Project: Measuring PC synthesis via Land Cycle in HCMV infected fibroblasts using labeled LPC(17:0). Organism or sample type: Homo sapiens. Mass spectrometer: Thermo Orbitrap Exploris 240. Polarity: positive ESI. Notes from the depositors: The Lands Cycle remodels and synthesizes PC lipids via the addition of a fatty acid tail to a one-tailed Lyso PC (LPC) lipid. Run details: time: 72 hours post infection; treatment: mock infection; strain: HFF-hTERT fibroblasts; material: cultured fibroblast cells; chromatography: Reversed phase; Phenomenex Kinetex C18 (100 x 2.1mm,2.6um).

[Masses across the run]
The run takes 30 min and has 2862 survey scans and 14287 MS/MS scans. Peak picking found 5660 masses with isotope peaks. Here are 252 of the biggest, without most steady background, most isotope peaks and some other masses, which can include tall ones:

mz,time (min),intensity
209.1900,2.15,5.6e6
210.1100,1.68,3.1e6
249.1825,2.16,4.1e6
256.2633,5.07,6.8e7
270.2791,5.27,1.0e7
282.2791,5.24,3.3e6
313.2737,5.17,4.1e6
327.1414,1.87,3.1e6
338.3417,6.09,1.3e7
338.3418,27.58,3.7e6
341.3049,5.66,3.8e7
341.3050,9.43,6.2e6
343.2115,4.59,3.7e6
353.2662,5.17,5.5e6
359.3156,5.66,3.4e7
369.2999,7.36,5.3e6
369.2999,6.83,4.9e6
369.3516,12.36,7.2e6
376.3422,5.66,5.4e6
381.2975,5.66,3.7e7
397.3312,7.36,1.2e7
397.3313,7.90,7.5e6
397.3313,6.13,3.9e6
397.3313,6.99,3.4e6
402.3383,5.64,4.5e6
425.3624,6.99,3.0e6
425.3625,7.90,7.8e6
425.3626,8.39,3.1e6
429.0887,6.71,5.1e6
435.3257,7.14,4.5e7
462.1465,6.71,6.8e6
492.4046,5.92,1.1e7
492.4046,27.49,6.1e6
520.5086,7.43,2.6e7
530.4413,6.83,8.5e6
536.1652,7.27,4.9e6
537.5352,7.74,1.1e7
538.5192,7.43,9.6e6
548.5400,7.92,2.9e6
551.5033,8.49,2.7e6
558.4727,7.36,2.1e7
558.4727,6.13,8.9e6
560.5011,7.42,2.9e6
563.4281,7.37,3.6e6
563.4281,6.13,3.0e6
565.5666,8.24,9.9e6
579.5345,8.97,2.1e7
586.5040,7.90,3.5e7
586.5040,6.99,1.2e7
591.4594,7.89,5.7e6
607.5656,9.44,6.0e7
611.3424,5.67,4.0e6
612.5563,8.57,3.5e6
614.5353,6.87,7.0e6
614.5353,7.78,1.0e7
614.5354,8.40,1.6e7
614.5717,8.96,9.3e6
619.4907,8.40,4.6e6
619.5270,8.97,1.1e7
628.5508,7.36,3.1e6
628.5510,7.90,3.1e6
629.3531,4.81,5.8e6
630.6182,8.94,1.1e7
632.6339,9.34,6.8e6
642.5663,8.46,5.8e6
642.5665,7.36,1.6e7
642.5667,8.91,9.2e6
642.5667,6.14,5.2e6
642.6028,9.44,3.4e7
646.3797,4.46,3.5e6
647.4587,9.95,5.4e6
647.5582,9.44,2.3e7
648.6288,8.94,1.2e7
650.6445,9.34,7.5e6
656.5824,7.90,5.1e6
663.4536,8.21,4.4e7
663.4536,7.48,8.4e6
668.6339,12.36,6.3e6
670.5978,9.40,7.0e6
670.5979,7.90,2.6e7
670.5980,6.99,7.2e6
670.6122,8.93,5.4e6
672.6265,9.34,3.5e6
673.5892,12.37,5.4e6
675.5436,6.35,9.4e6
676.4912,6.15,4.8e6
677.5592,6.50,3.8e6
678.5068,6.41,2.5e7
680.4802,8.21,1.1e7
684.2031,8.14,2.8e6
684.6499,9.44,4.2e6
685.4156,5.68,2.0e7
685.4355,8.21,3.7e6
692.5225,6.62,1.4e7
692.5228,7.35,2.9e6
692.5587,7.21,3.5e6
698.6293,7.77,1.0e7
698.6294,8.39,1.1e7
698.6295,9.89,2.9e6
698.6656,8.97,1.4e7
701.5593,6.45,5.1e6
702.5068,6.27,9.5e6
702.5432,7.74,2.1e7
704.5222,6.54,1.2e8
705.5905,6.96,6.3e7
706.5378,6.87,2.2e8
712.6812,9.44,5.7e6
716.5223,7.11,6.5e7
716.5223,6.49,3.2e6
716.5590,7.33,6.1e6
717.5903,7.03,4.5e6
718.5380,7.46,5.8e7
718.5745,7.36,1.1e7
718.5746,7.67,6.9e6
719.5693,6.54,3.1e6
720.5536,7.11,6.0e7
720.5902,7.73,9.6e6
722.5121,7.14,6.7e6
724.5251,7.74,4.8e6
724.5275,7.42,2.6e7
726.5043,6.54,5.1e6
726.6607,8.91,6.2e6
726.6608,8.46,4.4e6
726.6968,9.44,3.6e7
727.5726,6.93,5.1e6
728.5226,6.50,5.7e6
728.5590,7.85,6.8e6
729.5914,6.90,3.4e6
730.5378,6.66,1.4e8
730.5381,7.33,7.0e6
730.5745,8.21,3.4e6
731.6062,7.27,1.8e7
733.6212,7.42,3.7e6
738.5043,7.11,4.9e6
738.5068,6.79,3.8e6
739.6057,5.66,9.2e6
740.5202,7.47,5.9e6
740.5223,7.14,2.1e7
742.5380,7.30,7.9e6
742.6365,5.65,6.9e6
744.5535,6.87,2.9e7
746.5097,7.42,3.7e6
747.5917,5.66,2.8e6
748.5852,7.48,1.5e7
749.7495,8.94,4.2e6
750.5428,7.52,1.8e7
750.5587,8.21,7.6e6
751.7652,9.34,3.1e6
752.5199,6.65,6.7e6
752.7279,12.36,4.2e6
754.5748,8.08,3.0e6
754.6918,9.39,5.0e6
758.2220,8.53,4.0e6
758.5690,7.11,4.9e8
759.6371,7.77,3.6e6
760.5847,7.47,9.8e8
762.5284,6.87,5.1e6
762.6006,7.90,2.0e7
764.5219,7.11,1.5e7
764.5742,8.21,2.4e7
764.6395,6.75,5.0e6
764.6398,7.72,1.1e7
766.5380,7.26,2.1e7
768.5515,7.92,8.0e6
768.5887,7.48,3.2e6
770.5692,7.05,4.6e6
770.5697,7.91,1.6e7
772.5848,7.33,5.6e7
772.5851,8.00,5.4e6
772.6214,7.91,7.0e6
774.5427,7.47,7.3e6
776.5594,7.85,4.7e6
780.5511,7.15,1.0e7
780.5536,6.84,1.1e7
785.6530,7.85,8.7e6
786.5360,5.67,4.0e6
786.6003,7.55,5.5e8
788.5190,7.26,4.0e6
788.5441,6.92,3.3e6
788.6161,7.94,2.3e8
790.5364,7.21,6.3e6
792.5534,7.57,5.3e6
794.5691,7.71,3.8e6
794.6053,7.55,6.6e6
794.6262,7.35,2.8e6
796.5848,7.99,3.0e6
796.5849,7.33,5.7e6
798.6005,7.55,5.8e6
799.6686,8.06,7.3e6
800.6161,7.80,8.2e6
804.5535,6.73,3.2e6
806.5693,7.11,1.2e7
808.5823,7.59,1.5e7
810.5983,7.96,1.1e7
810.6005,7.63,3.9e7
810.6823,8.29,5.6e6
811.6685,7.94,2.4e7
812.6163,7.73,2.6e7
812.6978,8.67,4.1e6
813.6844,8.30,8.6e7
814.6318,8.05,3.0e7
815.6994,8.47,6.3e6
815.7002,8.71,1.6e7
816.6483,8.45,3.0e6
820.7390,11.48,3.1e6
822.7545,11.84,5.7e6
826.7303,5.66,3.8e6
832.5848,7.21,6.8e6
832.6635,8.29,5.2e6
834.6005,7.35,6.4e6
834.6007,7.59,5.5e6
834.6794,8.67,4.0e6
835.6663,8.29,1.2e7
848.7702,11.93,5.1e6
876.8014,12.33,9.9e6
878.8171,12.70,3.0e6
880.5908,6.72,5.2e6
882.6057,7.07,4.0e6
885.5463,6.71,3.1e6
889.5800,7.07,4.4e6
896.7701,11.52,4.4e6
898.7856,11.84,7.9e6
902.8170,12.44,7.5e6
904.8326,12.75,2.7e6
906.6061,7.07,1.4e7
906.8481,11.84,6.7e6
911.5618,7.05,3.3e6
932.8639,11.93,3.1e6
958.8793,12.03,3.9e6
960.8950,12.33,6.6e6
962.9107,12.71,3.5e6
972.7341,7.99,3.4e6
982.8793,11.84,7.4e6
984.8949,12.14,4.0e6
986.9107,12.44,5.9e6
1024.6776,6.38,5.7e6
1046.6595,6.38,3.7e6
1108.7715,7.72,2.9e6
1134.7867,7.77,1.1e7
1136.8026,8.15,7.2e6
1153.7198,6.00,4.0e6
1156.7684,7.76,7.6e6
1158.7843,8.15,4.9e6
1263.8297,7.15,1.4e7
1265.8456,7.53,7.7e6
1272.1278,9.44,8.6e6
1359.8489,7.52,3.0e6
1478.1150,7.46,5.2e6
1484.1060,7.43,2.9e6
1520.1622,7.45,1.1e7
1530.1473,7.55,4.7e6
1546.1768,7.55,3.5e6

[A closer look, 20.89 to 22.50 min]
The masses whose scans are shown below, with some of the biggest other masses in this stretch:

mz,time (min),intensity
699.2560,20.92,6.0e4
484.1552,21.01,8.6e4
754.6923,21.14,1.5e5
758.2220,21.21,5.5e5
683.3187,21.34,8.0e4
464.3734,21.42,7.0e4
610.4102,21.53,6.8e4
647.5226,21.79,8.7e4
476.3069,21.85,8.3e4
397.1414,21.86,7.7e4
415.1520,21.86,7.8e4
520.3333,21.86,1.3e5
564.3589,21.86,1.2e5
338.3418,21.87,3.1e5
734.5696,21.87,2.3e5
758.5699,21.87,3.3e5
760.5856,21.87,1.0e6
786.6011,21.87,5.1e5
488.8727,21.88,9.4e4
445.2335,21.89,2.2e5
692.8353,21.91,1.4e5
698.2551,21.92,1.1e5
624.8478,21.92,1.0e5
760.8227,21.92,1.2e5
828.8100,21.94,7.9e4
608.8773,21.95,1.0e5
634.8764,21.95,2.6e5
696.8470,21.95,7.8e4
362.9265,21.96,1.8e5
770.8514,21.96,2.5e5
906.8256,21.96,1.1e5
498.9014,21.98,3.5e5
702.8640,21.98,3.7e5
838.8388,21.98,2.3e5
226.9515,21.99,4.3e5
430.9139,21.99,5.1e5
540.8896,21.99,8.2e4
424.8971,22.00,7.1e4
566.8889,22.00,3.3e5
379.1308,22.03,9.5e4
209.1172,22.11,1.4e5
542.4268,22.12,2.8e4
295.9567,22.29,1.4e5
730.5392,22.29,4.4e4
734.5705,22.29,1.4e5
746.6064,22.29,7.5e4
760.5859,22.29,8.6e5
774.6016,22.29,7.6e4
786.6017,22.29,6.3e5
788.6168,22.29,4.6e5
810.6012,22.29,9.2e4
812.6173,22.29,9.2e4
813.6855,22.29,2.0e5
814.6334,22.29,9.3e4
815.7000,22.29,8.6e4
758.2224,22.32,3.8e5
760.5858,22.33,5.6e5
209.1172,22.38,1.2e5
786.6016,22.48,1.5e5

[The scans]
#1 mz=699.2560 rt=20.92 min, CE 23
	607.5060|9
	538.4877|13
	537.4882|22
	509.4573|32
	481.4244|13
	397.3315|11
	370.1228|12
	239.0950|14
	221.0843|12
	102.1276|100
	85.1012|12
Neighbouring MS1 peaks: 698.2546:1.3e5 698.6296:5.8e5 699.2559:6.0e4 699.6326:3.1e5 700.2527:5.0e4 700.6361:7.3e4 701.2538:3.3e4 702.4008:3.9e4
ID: No formula scored well. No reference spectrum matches. The spectrum may be mixed.

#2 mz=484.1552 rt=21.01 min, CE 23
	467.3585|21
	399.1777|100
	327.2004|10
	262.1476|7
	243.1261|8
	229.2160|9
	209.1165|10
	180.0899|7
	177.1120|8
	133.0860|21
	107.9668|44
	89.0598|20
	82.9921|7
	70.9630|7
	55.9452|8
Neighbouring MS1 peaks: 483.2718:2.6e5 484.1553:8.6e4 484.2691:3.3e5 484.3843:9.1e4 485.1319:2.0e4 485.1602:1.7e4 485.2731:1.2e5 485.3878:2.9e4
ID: No formula scored well. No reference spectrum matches. The spectrum may be mixed.

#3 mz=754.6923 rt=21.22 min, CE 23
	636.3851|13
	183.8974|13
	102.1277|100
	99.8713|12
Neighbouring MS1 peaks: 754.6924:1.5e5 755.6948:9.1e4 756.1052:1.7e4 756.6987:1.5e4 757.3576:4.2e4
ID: Best ion formula, uncertain: C46H92NO6+.

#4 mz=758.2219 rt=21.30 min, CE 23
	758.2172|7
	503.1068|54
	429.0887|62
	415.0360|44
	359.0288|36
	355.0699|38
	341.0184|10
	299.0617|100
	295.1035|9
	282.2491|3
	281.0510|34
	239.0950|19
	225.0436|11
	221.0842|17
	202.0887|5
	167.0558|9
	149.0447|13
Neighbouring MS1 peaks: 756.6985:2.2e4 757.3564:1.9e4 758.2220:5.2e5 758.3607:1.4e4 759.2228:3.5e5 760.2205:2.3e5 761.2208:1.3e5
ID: No formula scored well. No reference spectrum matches.

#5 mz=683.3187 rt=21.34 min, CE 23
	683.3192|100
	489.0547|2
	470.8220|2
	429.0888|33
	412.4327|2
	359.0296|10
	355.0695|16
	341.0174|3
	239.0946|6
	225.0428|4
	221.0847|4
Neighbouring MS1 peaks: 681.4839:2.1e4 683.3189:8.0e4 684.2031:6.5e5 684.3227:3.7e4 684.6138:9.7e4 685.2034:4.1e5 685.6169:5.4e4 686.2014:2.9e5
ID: Likely siloxane background ion.

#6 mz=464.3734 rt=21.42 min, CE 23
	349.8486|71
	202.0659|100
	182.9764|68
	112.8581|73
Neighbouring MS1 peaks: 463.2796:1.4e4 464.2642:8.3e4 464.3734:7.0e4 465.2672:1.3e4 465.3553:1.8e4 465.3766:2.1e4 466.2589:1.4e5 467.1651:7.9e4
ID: Composition C28H50NO4+; not identified further. Much of the strong signal is not assigned to this ion. The spectrum may be mixed.

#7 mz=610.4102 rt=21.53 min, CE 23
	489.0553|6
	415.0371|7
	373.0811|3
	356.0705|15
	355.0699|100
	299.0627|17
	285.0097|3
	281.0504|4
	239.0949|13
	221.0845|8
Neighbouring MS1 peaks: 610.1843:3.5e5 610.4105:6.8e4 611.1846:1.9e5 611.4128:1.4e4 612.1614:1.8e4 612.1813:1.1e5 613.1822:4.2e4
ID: Likely siloxane background ion. The spectrum may be mixed.

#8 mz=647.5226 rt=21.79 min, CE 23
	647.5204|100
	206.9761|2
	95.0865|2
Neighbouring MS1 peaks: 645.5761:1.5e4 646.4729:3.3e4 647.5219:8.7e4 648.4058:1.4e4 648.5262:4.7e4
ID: Best ion formula, uncertain: C38H72NaO6+.
Peak assignments: 95.0865: C7H11+; 647.5204: C38H72NaO6+ precursor

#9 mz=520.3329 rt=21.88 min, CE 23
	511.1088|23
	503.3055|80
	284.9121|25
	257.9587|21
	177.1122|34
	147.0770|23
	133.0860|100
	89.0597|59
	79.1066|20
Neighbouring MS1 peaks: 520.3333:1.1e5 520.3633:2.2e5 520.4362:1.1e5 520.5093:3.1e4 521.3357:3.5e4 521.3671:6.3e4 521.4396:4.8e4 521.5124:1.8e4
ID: [M+NH4]+ of C22H46O12: undecaethylene glycol, OCCOCCOCCOCCOCCOCCOCCOCCOCCOCCOCCO, or an isomer much like it. Class: Organooxygen compounds.
Possible structures for C22H46O12 [M+NH4]+ (probability): undecaethylene glycol, OCCOCCOCCOCCOCCOCCOCCOCCOCCOCCOCCO (0.46); other (0.54)
Peak assignments: 89.0597: C4H9O2+; 133.0860: C6H13O3+; 177.1122: C8H17O4+; 503.3055: C22H47O12+ loss of NH3

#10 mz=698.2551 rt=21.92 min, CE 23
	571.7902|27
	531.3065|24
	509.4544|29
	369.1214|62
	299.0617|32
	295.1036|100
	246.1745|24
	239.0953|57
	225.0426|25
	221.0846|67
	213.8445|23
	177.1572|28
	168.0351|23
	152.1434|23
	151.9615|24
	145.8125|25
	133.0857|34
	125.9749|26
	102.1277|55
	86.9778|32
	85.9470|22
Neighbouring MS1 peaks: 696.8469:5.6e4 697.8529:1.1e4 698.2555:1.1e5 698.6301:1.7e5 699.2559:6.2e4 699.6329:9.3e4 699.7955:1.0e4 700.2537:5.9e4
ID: No formula scored well. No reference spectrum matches. The spectrum may be mixed.

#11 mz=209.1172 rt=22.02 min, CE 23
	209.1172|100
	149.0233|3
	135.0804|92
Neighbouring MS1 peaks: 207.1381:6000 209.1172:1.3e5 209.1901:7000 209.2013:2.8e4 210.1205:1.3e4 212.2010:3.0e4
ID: Composition C12H17O3+; not identified further.
Peak assignments: 135.0804: C9H11O+ loss of C3H6O2; 209.1172: C12H17O3+ precursor

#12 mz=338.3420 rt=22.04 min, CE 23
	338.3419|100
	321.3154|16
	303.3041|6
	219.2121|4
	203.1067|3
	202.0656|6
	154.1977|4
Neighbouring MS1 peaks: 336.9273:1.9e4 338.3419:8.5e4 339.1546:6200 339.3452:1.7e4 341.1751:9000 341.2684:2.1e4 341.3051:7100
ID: Composition C22H44NO+; not identified further.
Peak assignments: 303.3041: C22H39+ loss of H2O + NH3; 321.3154: C22H41O+ loss of NH3; 338.3419: C22H44NO+ precursor

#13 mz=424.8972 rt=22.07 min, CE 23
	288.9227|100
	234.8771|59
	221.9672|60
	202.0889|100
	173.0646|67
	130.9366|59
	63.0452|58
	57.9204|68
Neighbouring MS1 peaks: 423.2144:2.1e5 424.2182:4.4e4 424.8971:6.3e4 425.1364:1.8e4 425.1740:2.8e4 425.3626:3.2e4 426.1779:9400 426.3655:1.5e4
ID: Likely inorganic or metal-containing ion. The spectrum may be mixed.

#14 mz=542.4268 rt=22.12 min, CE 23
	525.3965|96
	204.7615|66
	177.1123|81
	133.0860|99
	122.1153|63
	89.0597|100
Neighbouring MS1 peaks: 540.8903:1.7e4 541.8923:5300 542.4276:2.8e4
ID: C27H60NO9+; most likely C27H56O9 as [M+NH4]+. No structure assigned. Class: Organooxygen compounds.
Possible structures for C27H56O9 [M+NH4]+ (probability): CCCCCCCCCCCOCCOCCOCCOCCOCCOCCOCCOCCO (0.27); other (0.73)
Peak assignments: 89.0597: C4H9O2+; 133.0860: C6H13O3+; 177.1123: C8H17O4+

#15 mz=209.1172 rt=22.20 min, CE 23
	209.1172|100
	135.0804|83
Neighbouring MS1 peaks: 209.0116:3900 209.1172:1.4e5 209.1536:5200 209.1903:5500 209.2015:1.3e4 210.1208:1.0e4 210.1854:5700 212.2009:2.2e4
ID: Composition C12H17O3+; not identified further.
Peak assignments: 135.0804: C9H11O+ loss of C3H6O2; 209.1172: C12H17O3+ precursor

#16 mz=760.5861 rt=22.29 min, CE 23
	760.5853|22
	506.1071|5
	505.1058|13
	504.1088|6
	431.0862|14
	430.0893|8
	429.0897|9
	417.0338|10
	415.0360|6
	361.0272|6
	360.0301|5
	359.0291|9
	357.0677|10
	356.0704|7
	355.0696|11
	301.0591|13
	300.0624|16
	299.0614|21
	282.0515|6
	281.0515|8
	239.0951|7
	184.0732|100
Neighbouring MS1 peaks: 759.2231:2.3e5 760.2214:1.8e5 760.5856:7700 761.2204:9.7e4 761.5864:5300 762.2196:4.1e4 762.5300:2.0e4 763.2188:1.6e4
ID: C42H83NO8P+; most likely C42H82NO8P as [M+H]+. No structure assigned.
Peak assignments: 184.0732: C5H15NO4P+; 760.5853: C42H83NO8P+ precursor

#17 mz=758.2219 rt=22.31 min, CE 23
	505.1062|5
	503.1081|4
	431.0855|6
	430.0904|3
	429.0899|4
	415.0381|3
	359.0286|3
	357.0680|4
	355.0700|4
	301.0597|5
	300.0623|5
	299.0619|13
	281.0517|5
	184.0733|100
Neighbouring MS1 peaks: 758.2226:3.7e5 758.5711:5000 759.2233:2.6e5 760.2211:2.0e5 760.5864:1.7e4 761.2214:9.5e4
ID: Likely siloxane background ion. This scan alone may not settle the call.

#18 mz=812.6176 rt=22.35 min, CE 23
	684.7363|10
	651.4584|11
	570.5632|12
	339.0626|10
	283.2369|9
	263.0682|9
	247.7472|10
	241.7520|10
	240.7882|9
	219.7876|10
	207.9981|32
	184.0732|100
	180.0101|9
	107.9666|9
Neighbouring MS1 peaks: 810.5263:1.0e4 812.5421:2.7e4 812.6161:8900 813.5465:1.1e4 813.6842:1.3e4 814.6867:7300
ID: C46H87NO8P+; most likely C46H86NO8P as [M+H]+. No structure assigned. This scan alone may not settle the call. The spectrum may be mixed.
Peak assignments: 184.0732: C5H15NO4P+; 263.0682: C10H16O6P+

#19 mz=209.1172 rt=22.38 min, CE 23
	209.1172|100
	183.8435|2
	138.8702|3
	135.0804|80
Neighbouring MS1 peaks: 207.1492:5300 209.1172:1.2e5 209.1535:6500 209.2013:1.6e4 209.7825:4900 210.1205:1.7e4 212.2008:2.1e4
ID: Composition C12H17O3+; not identified further.
Peak assignments: 135.0804: C9H11O+ loss of C3H6O2; 209.1172: C12H17O3+ precursor

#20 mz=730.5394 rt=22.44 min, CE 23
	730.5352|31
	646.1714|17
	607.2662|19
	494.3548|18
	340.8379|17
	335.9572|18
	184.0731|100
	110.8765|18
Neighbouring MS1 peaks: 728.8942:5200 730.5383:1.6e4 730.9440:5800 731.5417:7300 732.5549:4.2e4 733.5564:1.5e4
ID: Level 3: PC 32:2 | C40H76NO8P | [M+H]+. Only the total of carbons and double bonds is known.
Peak assignments: 184.0731: C5H15NO4P+; 730.5352: C40H77NO8P+ precursor

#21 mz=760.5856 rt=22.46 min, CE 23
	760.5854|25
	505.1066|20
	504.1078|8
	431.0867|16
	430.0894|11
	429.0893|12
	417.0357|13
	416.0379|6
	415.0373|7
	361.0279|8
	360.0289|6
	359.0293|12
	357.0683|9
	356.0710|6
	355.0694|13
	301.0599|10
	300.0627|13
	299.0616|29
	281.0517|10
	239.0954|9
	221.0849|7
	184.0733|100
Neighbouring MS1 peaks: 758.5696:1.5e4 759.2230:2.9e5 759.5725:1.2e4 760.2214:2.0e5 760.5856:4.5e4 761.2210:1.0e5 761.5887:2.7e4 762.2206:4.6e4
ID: C42H83NO8P+; most likely C42H82NO8P as [M+H]+. No structure assigned. The spectrum may be mixed.

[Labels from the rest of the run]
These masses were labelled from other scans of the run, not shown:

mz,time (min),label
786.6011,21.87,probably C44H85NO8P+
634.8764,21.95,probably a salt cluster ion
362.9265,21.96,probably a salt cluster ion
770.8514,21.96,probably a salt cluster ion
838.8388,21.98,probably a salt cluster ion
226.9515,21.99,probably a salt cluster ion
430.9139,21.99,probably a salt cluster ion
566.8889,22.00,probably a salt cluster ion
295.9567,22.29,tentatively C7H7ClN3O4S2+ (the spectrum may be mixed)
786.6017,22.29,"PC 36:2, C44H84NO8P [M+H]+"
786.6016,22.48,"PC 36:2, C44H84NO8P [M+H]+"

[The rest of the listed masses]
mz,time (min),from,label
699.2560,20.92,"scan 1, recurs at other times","unknown (perhaps background, or a peak's tail)"
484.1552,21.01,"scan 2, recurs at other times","unknown (perhaps background, or a peak's tail)"
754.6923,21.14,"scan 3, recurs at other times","tentatively C46H92NO6+ (perhaps background, or a peak's tail)"
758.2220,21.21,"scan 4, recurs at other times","unknown (perhaps background, or a peak's tail)"
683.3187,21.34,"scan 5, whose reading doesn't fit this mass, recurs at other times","unknown (perhaps background, or a peak's tail)"
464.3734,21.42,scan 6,probably C28H50NO4+ (the spectrum may be mixed)
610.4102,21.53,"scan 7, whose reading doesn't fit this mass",unknown
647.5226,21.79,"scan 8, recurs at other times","tentatively C38H72NaO6+ (perhaps background, or a peak's tail)"
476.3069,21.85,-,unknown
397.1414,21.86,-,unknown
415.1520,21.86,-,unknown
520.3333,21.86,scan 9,"undecaethylene glycol or an isomer, C22H46O12 [M+NH4]+, usually a lab contaminant"
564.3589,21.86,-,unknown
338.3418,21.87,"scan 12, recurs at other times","C22H44NO+ (perhaps background, or a peak's tail)"
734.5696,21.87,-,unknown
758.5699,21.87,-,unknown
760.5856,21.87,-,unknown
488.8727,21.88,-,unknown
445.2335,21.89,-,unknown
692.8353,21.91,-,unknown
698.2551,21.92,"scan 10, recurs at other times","unknown (perhaps background, or a peak's tail)"
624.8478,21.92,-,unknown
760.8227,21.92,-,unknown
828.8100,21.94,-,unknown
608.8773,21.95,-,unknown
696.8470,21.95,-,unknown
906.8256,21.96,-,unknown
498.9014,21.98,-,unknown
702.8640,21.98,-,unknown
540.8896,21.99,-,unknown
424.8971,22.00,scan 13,probably an inorganic or metal-containing ion
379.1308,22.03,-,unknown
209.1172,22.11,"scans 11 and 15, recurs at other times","C12H17O3+ (perhaps background, or a peak's tail)"
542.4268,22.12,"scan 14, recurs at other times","probably C27H56O9 [M+NH4]+ (perhaps background, or a peak's tail)"
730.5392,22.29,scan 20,"PC 32:2, C40H76NO8P [M+H]+"
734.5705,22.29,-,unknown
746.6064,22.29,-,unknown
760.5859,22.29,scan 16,probably C42H82NO8P [M+H]+
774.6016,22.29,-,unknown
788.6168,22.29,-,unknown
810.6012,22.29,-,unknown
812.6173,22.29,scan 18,probably C46H86NO8P [M+H]+ (the spectrum may be mixed)
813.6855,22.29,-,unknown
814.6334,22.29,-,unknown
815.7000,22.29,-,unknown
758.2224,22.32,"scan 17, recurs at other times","probably a siloxane background ion (perhaps background, or a peak's tail)"
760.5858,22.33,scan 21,probably C42H82NO8P [M+H]+ (the spectrum may be mixed)
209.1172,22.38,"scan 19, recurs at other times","C12H17O3+ (perhaps background, or a peak's tail)"